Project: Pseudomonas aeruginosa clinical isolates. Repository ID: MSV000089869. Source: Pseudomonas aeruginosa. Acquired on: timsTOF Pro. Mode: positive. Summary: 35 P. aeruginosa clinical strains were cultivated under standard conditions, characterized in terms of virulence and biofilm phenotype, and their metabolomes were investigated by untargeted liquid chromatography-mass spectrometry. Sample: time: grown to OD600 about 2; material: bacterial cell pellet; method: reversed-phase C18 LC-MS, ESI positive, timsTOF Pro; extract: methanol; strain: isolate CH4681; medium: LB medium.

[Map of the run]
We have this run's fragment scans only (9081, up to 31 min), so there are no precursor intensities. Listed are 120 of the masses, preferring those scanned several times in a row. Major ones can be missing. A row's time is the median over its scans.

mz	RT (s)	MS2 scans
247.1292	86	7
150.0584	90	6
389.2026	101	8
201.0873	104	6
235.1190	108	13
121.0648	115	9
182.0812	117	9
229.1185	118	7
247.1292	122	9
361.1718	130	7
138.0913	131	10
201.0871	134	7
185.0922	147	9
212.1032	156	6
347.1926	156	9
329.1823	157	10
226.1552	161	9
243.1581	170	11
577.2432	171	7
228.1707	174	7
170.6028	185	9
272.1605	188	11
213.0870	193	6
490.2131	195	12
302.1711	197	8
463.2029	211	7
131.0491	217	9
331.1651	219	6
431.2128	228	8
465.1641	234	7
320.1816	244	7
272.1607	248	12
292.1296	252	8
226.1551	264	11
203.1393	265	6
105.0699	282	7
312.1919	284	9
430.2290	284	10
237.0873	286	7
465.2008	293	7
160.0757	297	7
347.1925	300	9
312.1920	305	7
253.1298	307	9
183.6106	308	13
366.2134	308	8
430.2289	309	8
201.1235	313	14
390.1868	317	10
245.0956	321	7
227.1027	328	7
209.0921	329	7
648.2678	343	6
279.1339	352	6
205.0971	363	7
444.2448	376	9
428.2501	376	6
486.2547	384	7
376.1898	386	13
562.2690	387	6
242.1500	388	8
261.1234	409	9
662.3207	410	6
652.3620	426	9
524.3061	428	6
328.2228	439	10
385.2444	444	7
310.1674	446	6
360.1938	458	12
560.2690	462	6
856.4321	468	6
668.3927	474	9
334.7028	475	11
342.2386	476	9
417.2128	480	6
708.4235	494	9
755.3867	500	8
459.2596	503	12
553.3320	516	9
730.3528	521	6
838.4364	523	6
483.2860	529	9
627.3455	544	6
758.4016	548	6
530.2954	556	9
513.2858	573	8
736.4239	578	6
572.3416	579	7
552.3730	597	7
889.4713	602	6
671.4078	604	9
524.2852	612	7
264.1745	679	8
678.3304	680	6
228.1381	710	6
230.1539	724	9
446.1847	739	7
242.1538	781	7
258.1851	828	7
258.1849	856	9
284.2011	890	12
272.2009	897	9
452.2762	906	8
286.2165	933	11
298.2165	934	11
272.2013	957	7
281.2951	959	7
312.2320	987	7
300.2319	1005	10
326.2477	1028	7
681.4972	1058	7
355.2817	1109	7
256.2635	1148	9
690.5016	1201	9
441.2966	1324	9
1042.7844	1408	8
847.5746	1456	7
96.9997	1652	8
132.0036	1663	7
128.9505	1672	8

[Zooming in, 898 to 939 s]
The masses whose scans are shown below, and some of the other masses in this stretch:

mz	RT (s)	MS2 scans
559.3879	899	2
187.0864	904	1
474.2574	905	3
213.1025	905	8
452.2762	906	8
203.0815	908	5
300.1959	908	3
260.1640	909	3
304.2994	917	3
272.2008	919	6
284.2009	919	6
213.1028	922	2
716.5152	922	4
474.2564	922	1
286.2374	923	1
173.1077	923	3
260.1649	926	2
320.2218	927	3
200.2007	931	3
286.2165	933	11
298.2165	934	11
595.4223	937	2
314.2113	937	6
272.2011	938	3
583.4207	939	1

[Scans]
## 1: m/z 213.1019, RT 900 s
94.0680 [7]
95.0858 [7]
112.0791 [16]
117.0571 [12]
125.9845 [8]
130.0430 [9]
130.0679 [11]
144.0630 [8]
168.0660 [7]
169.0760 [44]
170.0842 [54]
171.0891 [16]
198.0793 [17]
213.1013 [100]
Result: C13H13N2O+; most likely C13H12N2O as [M+H]+. No structure assigned. Estimated probability 0.95.
Possible structures for C13H12N2O [M+H]+ (probability):
Harmine, COc1ccc2c(c1)[nH]c1c(C)nccc12: 39%
6-Methoxyharman, COc1ccc2[nH]c3c(C)nccc3c2c1: 16%
something else: 45%
Fragment ions:
m/z 117.0571 C8H7N+•
m/z 169.0760 C11H9N2+ (C2H4O lost)
m/z 170.0842 C11H10N2+•
m/z 198.0793 C12H10N2O+•
m/z 213.1013 C13H13N2O+ (precursor)

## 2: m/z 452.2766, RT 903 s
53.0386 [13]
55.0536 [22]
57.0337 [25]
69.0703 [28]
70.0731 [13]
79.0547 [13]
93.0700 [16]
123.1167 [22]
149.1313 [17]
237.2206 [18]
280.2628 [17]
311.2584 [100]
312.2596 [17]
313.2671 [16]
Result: Level 3: LPE 16:1 | C21H42NO7P | [M+H]+.
Fragment ions:
m/z 53.0386 C4H5+
m/z 55.0536 C4H7+
m/z 57.0337 C3H5O+
m/z 69.0703 C5H9+
m/z 79.0547 C6H7+
m/z 93.0700 C7H9+
m/z 123.1167 C9H15+
m/z 237.2206 C16H29O+
m/z 280.2628 C18H34NO+
m/z 311.2584 C19H35O3+

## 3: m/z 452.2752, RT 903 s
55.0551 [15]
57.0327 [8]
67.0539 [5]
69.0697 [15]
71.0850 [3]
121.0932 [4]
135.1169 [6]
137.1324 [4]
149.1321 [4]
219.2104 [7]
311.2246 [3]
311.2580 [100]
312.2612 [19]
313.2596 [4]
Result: Fragments are those of a lysophosphatidylethanolamine. Mass fits LPE 16:1, C21H42NO7P, as [M+H]+.
Fragment ions:
m/z 55.0551 C4H7+
m/z 57.0327 C3H5O+
m/z 67.0539 C5H7+
m/z 69.0697 C5H9+
m/z 135.1169 C10H15+
m/z 137.1324 C10H17+
m/z 219.2104 C16H27+
m/z 311.2580 C19H35O3+

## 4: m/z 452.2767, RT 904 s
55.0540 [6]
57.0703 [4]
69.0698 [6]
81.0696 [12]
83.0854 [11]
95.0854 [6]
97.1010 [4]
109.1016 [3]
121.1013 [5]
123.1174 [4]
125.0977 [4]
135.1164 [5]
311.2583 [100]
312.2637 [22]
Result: [M+H]+ of LPE 16:1, C21H42NO7P (rule-based lipid annotation).
Fragment ions:
m/z 55.0540 C4H7+
m/z 69.0698 C5H9+
m/z 81.0696 C6H9+
m/z 83.0854 C6H11+
m/z 95.0854 C7H11+
m/z 97.1010 C7H13+
m/z 121.1013 C9H13+
m/z 135.1164 C10H15+
m/z 311.2583 C19H35O3+

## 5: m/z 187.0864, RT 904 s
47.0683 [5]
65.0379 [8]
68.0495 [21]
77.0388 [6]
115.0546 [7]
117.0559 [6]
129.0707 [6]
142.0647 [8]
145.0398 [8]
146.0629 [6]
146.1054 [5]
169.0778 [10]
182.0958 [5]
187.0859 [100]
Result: C11H11N2O+; most likely C11H10N2O as [M+H]+. No structure assigned. Estimated probability 0.90.
Possible structures for C11H12N2O2 [M+H-H2O]+ (probability):
Pegamine, O=c1nc(CCCO)[nH]c2ccccc12: 10%
something else: 90%
Fragment ions:
m/z 65.0379 C5H5+
m/z 68.0495 C4H6N+
m/z 77.0388 C6H5+
m/z 115.0546 C9H7+ (C2H4N2O lost)
m/z 129.0707 C10H9+ (CH2N2O lost)
m/z 142.0647 C10H8N+ (CH3NO lost)
m/z 145.0398 C8H5N2O+ (C3H6 lost)
m/z 187.0859 C11H11N2O+ (precursor)

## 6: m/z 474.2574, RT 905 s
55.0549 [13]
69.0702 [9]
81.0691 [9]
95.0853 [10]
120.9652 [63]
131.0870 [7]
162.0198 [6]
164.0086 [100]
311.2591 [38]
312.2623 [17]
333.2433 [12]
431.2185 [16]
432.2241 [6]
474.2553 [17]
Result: Comes out with scan 2, and the two masses fit one molecule, C21H42NO7P, as [M+H]+ there and [M+Na]+ here. The ion is then C21H42NNaO7P+.
Fragment ions:
m/z 55.0549 C4H7+
m/z 69.0702 C5H9+
m/z 81.0691 C6H9+
m/z 95.0853 C7H11+
m/z 164.0086 C2H8NNaO4P+
m/z 474.2553 C21H42NNaO7P+ (precursor)

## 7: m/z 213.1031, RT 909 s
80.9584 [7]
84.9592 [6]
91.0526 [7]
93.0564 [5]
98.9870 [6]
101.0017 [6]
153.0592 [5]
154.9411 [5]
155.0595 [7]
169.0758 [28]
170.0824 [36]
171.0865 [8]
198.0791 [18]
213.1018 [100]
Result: Composition C13H13N2O+; not identified further. A better scan would help confirm this.

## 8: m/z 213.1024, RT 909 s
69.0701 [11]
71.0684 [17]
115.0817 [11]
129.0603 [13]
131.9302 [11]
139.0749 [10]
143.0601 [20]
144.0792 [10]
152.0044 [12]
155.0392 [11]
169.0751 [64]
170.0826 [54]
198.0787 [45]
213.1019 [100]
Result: C13H13N2O+; most likely C13H12N2O as [M+H]+. No structure assigned.

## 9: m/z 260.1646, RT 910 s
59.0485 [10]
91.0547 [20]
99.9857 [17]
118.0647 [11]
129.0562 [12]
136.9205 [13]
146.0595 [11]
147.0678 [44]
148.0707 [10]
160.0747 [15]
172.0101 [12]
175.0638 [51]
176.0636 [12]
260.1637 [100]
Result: C16H22NO2+; most likely C16H21NO2 as [M+H]+. No structure assigned.

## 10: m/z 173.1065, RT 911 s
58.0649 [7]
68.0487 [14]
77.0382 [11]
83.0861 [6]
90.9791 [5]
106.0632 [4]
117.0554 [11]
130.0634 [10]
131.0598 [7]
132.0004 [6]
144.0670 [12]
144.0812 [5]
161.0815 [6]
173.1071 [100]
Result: Ion formula probably C11H13N2+. A better scan would help confirm this.

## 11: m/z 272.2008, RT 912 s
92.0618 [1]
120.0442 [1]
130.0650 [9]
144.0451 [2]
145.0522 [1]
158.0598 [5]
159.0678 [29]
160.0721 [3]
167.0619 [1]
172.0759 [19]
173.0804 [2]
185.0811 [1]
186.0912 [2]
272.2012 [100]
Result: [M+H]+ of C18H25NO, probably 2-Nonylquinolin-4(1h)-One, CCCCCCCCCc1cc(=O)c2ccccc2[nH]1. Estimated probability 0.75.
Possible structures for C18H25NO [M+H]+ (probability):
2-Nonylquinolin-4(1h)-One, CCCCCCCCCc1cc(=O)c2ccccc2[nH]1: 75%
something else: 25%
Fragment ions:
m/z 120.0442 C7H6NO+
m/z 130.0650 C9H8N+
m/z 144.0451 C9H6NO+ (piece *c1cc(=O)c2ccccc2[nH]1)
m/z 158.0598 C10H8NO+ (piece *Cc1cc(=O)c2ccccc2[nH]1)
m/z 159.0678 C10H9NO+•
m/z 172.0759 C11H10NO+ (piece *CCc1cc(=O)c2ccccc2[nH]1)
m/z 186.0912 C12H12NO+ (piece *CCCc1cc(=O)c2ccccc2[nH]1)
m/z 272.2012 C18H26NO+ (precursor)

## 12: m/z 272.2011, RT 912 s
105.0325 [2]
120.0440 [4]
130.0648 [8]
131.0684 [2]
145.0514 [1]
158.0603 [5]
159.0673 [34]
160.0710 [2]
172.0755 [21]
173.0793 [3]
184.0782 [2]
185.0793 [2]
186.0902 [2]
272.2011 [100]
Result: [M+H]+ of C18H25NO, probably 2-Nonylquinolin-4(1h)-One, CCCCCCCCCc1cc(=O)c2ccccc2[nH]1. Estimated probability 0.75. Class: Quinolines and derivatives.
Possible structures for C18H25NO [M+H]+ (probability):
2-Nonylquinolin-4(1h)-One, CCCCCCCCCc1cc(=O)c2ccccc2[nH]1: 75%
something else: 25%
Fragment ions:
m/z 105.0325 C7H5O+
m/z 120.0440 C7H6NO+
m/z 130.0648 C9H8N+
m/z 158.0603 C10H8NO+ (piece *Cc1cc(=O)c2ccccc2[nH]1)
m/z 159.0673 C10H9NO+•
m/z 172.0755 C11H10NO+ (piece *CCc1cc(=O)c2ccccc2[nH]1)
m/z 272.2011 C18H26NO+ (precursor)

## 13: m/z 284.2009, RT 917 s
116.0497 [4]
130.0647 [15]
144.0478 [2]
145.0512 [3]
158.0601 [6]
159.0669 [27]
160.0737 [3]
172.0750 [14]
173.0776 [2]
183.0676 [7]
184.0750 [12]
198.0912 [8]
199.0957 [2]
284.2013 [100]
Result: By mass alone: 130.0647 C9H8N+, 116.0497 C8H6N+. Often a marker: 130.0647 (indole methylene); isomers are possible. No confident formula. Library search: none.

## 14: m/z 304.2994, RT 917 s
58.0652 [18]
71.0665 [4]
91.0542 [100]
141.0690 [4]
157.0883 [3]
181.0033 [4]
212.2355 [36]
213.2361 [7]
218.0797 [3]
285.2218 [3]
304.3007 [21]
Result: [M]+ of C21H38N: Benzododecinium, CCCCCCCCCCCC[N+](C)(C)Cc1ccccc1, or an isomer much like it. Estimated probability 0.90. Class: Benzene and substituted derivatives. A better scan would help confirm this.
Fragment ions:
m/z 58.0652 C3H8N+
m/z 91.0542 C7H7+
m/z 304.3007 C21H38N+ (precursor)

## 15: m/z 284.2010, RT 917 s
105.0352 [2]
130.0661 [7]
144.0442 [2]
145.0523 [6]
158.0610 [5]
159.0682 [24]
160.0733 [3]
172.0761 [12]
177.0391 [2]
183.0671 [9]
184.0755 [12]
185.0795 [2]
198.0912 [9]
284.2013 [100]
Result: Tentative formulas, best first: C19H26NO+, score 0.89. The first would be C19H25NO as [M+H]+. Under C19H26NO+: fragment formulas: 198.0912 C13H12NO+, 184.0755 C12H10NO+, 172.0761 C11H10NO+, 144.0442 C9H6NO+. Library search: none.

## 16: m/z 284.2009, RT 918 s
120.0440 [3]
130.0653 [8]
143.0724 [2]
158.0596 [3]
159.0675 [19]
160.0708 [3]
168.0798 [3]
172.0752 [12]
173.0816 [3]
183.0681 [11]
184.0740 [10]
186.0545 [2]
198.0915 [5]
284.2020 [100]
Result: Tentative formulas, best first: C19H26NO+, score 0.82. The first would be C19H25NO as [M+H]+. Under C19H26NO+: assigned ions: 198.0915 C13H12NO+, 172.0752 C11H10NO+, 168.0798 C12H10N+, 158.0596 C10H8NO+, 130.0653 C9H8N+, 120.0440 C7H6NO+. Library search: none.

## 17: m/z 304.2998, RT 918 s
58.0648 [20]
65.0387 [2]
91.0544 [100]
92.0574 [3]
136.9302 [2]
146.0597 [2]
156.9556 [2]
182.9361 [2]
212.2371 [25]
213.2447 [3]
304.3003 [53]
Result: Composition C21H38N+; not identified further. Estimated probability 1.00. Class: Benzene and substituted derivatives.
Fragment ions:
m/z 58.0648 C3H8N+
m/z 91.0544 C7H7+
m/z 212.2371 C14H30N+ (C7H8 lost)
m/z 304.3003 C21H38N+ (precursor)

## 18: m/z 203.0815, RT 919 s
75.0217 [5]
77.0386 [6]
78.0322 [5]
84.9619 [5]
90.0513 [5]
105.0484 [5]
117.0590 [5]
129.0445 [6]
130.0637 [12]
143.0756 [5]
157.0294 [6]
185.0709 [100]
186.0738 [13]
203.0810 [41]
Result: [M+H]+ of C11H10N2O2, probably Vasicinone, O=c1c2ccccc2nc2n1CCC2O. Estimated probability 0.82. Class: Diazanaphthalenes. A better scan would help confirm this.
Possible structures for C11H10N2O2 [M+H]+ (probability):
Vasicinone, O=c1c2ccccc2nc2n1CCC2O: 82%
something else: 18%
Fragment ions:
m/z 77.0386 C6H5+ phenyl
m/z 129.0445 C8H5N2+ (C3H6O2 lost)
m/z 185.0709 C11H9N2O+ (H2O lost)
m/z 203.0810 C11H11N2O2+ (precursor)

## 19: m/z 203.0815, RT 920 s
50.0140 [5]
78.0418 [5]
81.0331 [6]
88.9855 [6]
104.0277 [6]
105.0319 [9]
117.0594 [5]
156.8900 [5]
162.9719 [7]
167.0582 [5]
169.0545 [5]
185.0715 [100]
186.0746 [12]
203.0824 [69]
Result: [M+H]+ of C11H10N2O2; a weak lead is Vasicinone, O=c1c2ccccc2nc2n1CCC2O or something close to it. Estimated probability 0.60.
Possible structures for C11H10N2O2 [M+H]+ (probability):
Vasicinone, O=c1c2ccccc2nc2n1CCC2O: 39%
something else: 61%
Fragment ions:
m/z 81.0331 C5H5O+
m/z 185.0715 C11H9N2O+ (H2O lost)
m/z 203.0824 C11H11N2O2+ (precursor)

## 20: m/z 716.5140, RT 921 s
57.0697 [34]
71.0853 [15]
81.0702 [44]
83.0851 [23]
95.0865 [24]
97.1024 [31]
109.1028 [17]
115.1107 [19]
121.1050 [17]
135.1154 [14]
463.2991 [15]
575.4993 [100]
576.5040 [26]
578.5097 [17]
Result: By mass alone: 83.0851 C6H11+, 81.0702 C6H9+, 71.0853 C5H11+, 57.0697 C4H9+. No confident formula. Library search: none.

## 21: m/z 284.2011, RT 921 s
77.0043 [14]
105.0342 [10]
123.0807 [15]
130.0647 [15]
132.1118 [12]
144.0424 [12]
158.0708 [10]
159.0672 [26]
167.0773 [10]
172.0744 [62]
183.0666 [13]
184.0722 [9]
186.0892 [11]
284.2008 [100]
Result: Composition C19H26NO+; not identified further. A better scan would help confirm this.

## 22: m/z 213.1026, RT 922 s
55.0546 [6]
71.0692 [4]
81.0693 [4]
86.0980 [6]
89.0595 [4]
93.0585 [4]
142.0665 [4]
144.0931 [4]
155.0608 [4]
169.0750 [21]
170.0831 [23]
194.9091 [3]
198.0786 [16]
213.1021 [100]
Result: C13H13N2O+; most likely C13H12N2O as [M+H]+. No structure assigned. A better scan would help confirm this. Estimated probability 0.88.
Possible structures for C13H12N2O [M+H]+ (probability):
Harmine, COc1ccc2c(c1)[nH]c1c(C)nccc12: 35%
6-Methoxyharman, COc1ccc2[nH]c3c(C)nccc3c2c1: 9%
something else: 56%
Fragment ions:
m/z 55.0546 C4H7+
m/z 81.0693 C6H9+
m/z 144.0931 C11H12+•
m/z 155.0608 C10H7N2+ (C3H6O lost)
m/z 169.0750 C11H9N2+ (C2H4O lost)
m/z 170.0831 C11H10N2+•
m/z 198.0786 C12H10N2O+•
m/z 213.1021 C13H13N2O+ (precursor)

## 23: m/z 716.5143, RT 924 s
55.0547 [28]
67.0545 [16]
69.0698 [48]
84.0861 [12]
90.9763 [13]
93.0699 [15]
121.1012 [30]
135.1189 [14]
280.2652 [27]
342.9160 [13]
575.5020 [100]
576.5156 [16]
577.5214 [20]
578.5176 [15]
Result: By mass alone: 121.1012 C9H13+, 93.0699 C7H9+, 69.0698 C5H9+, 67.0545 C5H7+, 55.0547 C4H7+. No confident formula. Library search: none.

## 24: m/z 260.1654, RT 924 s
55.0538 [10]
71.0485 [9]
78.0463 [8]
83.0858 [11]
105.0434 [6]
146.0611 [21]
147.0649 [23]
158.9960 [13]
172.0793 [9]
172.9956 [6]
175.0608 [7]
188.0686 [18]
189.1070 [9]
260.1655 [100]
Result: Composition C16H22NO2+; not identified further. A better scan would help confirm this.

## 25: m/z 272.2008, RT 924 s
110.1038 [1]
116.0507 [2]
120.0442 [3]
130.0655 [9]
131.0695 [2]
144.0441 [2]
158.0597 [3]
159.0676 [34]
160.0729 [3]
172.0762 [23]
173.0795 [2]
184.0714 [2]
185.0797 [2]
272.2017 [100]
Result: [M+H]+ of C18H25NO, probably 2-Nonylquinolin-4(1h)-One, CCCCCCCCCc1cc(=O)c2ccccc2[nH]1. Estimated probability 0.73. Class: Quinolines and derivatives.
Possible structures for C18H25NO [M+H]+ (probability):
2-Nonylquinolin-4(1h)-One, CCCCCCCCCc1cc(=O)c2ccccc2[nH]1: 73%
something else: 27%
Fragment ions:
m/z 120.0442 C7H6NO+
m/z 130.0655 C9H8N+
m/z 144.0441 C9H6NO+ (piece *c1cc(=O)c2ccccc2[nH]1)
m/z 158.0597 C10H8NO+ (piece *Cc1cc(=O)c2ccccc2[nH]1)
m/z 159.0676 C10H9NO+•
m/z 172.0762 C11H10NO+ (piece *CCc1cc(=O)c2ccccc2[nH]1)
m/z 272.2017 C18H26NO+ (precursor)

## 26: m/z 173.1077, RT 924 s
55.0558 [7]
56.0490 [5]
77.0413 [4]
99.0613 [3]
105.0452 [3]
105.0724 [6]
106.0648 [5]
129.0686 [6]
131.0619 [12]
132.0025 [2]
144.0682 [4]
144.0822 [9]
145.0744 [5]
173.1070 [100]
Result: Ion formula probably C11H13N2+. A better scan would help confirm this.

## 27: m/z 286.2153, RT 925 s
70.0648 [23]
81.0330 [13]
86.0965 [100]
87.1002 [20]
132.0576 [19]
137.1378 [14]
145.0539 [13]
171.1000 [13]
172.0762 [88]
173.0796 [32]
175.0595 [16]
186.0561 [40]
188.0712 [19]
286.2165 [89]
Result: C19H28NO+; most likely C19H27NO as [M+H]+. No structure assigned. A better scan would help confirm this. Estimated probability 0.75.
Fragment ions:
m/z 70.0648 C4H8N+
m/z 81.0330 C5H5O+
m/z 86.0965 C5H12N+
m/z 132.0576 C9H8O+•
m/z 172.0762 C11H10NO+
m/z 286.2165 C19H28NO+ (precursor)

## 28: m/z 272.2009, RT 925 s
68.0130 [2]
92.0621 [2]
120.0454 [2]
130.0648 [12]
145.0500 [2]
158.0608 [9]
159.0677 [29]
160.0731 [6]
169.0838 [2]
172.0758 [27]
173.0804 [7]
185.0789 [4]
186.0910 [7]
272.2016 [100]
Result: [M+H]+ of C18H25NO, probably 2-Nonylquinolin-4(1h)-One, CCCCCCCCCc1cc(=O)c2ccccc2[nH]1. Estimated probability 0.73.
Possible structures for C18H25NO [M+H]+ (probability):
2-Nonylquinolin-4(1h)-One, CCCCCCCCCc1cc(=O)c2ccccc2[nH]1: 73%
something else: 27%
Fragment ions:
m/z 68.0130 C3H2NO+
m/z 130.0648 C9H8N+
m/z 158.0608 C10H8NO+ (piece *Cc1cc(=O)c2ccccc2[nH]1)
m/z 159.0677 C10H9NO+•
m/z 172.0758 C11H10NO+ (piece *CCc1cc(=O)c2ccccc2[nH]1)
m/z 186.0910 C12H12NO+ (piece *CCCc1cc(=O)c2ccccc2[nH]1)
m/z 272.2016 C18H26NO+ (precursor)

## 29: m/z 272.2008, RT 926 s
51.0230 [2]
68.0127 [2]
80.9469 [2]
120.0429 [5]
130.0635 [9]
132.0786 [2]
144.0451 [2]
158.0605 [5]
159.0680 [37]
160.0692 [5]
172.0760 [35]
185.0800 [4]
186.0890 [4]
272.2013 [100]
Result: [M+H]+ of C18H25NO, probably 2-Nonylquinolin-4(1h)-One, CCCCCCCCCc1cc(=O)c2ccccc2[nH]1. Estimated probability 0.73. Class: Quinolines and derivatives.
Possible structures for C18H25NO [M+H]+ (probability):
2-Nonylquinolin-4(1h)-One, CCCCCCCCCc1cc(=O)c2ccccc2[nH]1: 73%
something else: 27%
Fragment ions:
m/z 51.0230 C4H3+
m/z 68.0127 C3H2NO+
m/z 144.0451 C9H6NO+ (piece *c1cc(=O)c2ccccc2[nH]1)
m/z 158.0605 C10H8NO+ (piece *Cc1cc(=O)c2ccccc2[nH]1)
m/z 159.0680 C10H9NO+•
m/z 172.0760 C11H10NO+ (piece *CCc1cc(=O)c2ccccc2[nH]1)
m/z 272.2013 C18H26NO+ (precursor)

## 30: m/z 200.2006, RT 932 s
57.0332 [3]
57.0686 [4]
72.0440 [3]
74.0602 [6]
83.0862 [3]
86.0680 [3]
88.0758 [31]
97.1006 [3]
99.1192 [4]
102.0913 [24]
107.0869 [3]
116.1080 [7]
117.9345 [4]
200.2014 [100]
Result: C12H26NO+; most likely C12H25NO as [M+H]+. No structure assigned. Estimated probability 0.98.
Possible structures for C12H25NO [M+H]+ (probability):
Dodecanamide, CCCCCCCCCCCC(N)=O: 47%
something else: 53%
Fragment ions:
m/z 57.0332 C3H5O+
m/z 72.0440 C3H6NO+
m/z 74.0602 C3H8NO+
m/z 83.0862 C6H11+
m/z 88.0758 C4H10NO+
m/z 97.1006 C7H13+
m/z 102.0913 C5H12NO+ (C7H14 lost)
m/z 200.2014 C12H26NO+ (precursor)

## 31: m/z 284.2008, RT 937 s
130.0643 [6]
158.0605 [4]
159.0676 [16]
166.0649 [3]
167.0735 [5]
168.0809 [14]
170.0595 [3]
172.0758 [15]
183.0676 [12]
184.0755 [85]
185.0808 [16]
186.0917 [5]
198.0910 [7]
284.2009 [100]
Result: Level 4: C19H26NO+.
Fragment ions:
m/z 130.0643 C9H8N+
m/z 158.0605 C10H8NO+
m/z 159.0676 C10H9NO+•
m/z 168.0809 C12H10N+
m/z 172.0758 C11H10NO+
m/z 184.0755 C12H10NO+
m/z 186.0917 C12H12NO+ (C7H14 lost)
m/z 198.0910 C13H12NO+ (C6H14 lost)
m/z 284.2009 C19H26NO+ (precursor)

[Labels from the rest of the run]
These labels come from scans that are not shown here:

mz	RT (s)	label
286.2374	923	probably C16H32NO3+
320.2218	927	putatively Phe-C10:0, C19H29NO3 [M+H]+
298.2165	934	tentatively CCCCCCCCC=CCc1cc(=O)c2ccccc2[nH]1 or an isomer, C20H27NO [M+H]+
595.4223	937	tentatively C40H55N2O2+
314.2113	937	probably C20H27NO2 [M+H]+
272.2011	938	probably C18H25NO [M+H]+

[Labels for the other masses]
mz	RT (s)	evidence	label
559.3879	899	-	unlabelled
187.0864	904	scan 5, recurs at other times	probably C11H10N2O [M+H]+ (perhaps background, or a peak's tail)
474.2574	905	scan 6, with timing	probably [M+Na]+ of the molecule that gives 452.2762 (LPE 16:1)
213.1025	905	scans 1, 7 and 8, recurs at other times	probably C13H12N2O [M+H]+ (perhaps background, or a peak's tail)
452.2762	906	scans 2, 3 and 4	LPE 16:1, C21H42NO7P [M+H]+
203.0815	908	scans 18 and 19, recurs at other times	likely Vasicinone, C11H10N2O2 [M+H]+ (perhaps background, or a peak's tail)
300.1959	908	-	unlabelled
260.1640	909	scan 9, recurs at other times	probably C16H21NO2 [M+H]+ (perhaps background, or a peak's tail)
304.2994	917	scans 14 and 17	likely Benzododecinium or an isomer, C21H38N [M]+, usually a lab contaminant
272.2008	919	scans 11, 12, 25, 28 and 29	likely 2-Nonylquinolin-4(1h)-One, C18H25NO [M+H]+
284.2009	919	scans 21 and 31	probably C19H26NO+
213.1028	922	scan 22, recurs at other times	probably C13H12N2O [M+H]+ (perhaps background, or a peak's tail)
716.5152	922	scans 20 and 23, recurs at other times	unlabelled (perhaps background, or a peak's tail)
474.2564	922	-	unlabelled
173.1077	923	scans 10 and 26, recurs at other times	tentatively C11H13N2+ (perhaps background, or a peak's tail)
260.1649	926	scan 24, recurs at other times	probably C16H22NO2+ (perhaps background, or a peak's tail)
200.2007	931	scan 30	probably C12H25NO [M+H]+
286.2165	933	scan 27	probably C19H27NO [M+H]+
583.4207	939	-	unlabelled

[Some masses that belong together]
- At 906 s, 2 masses probably come from one molecule, LPE 16:1 (C21H42NO7P): 452.2762 [M+H]+ and 474.2574 [M+Na]+.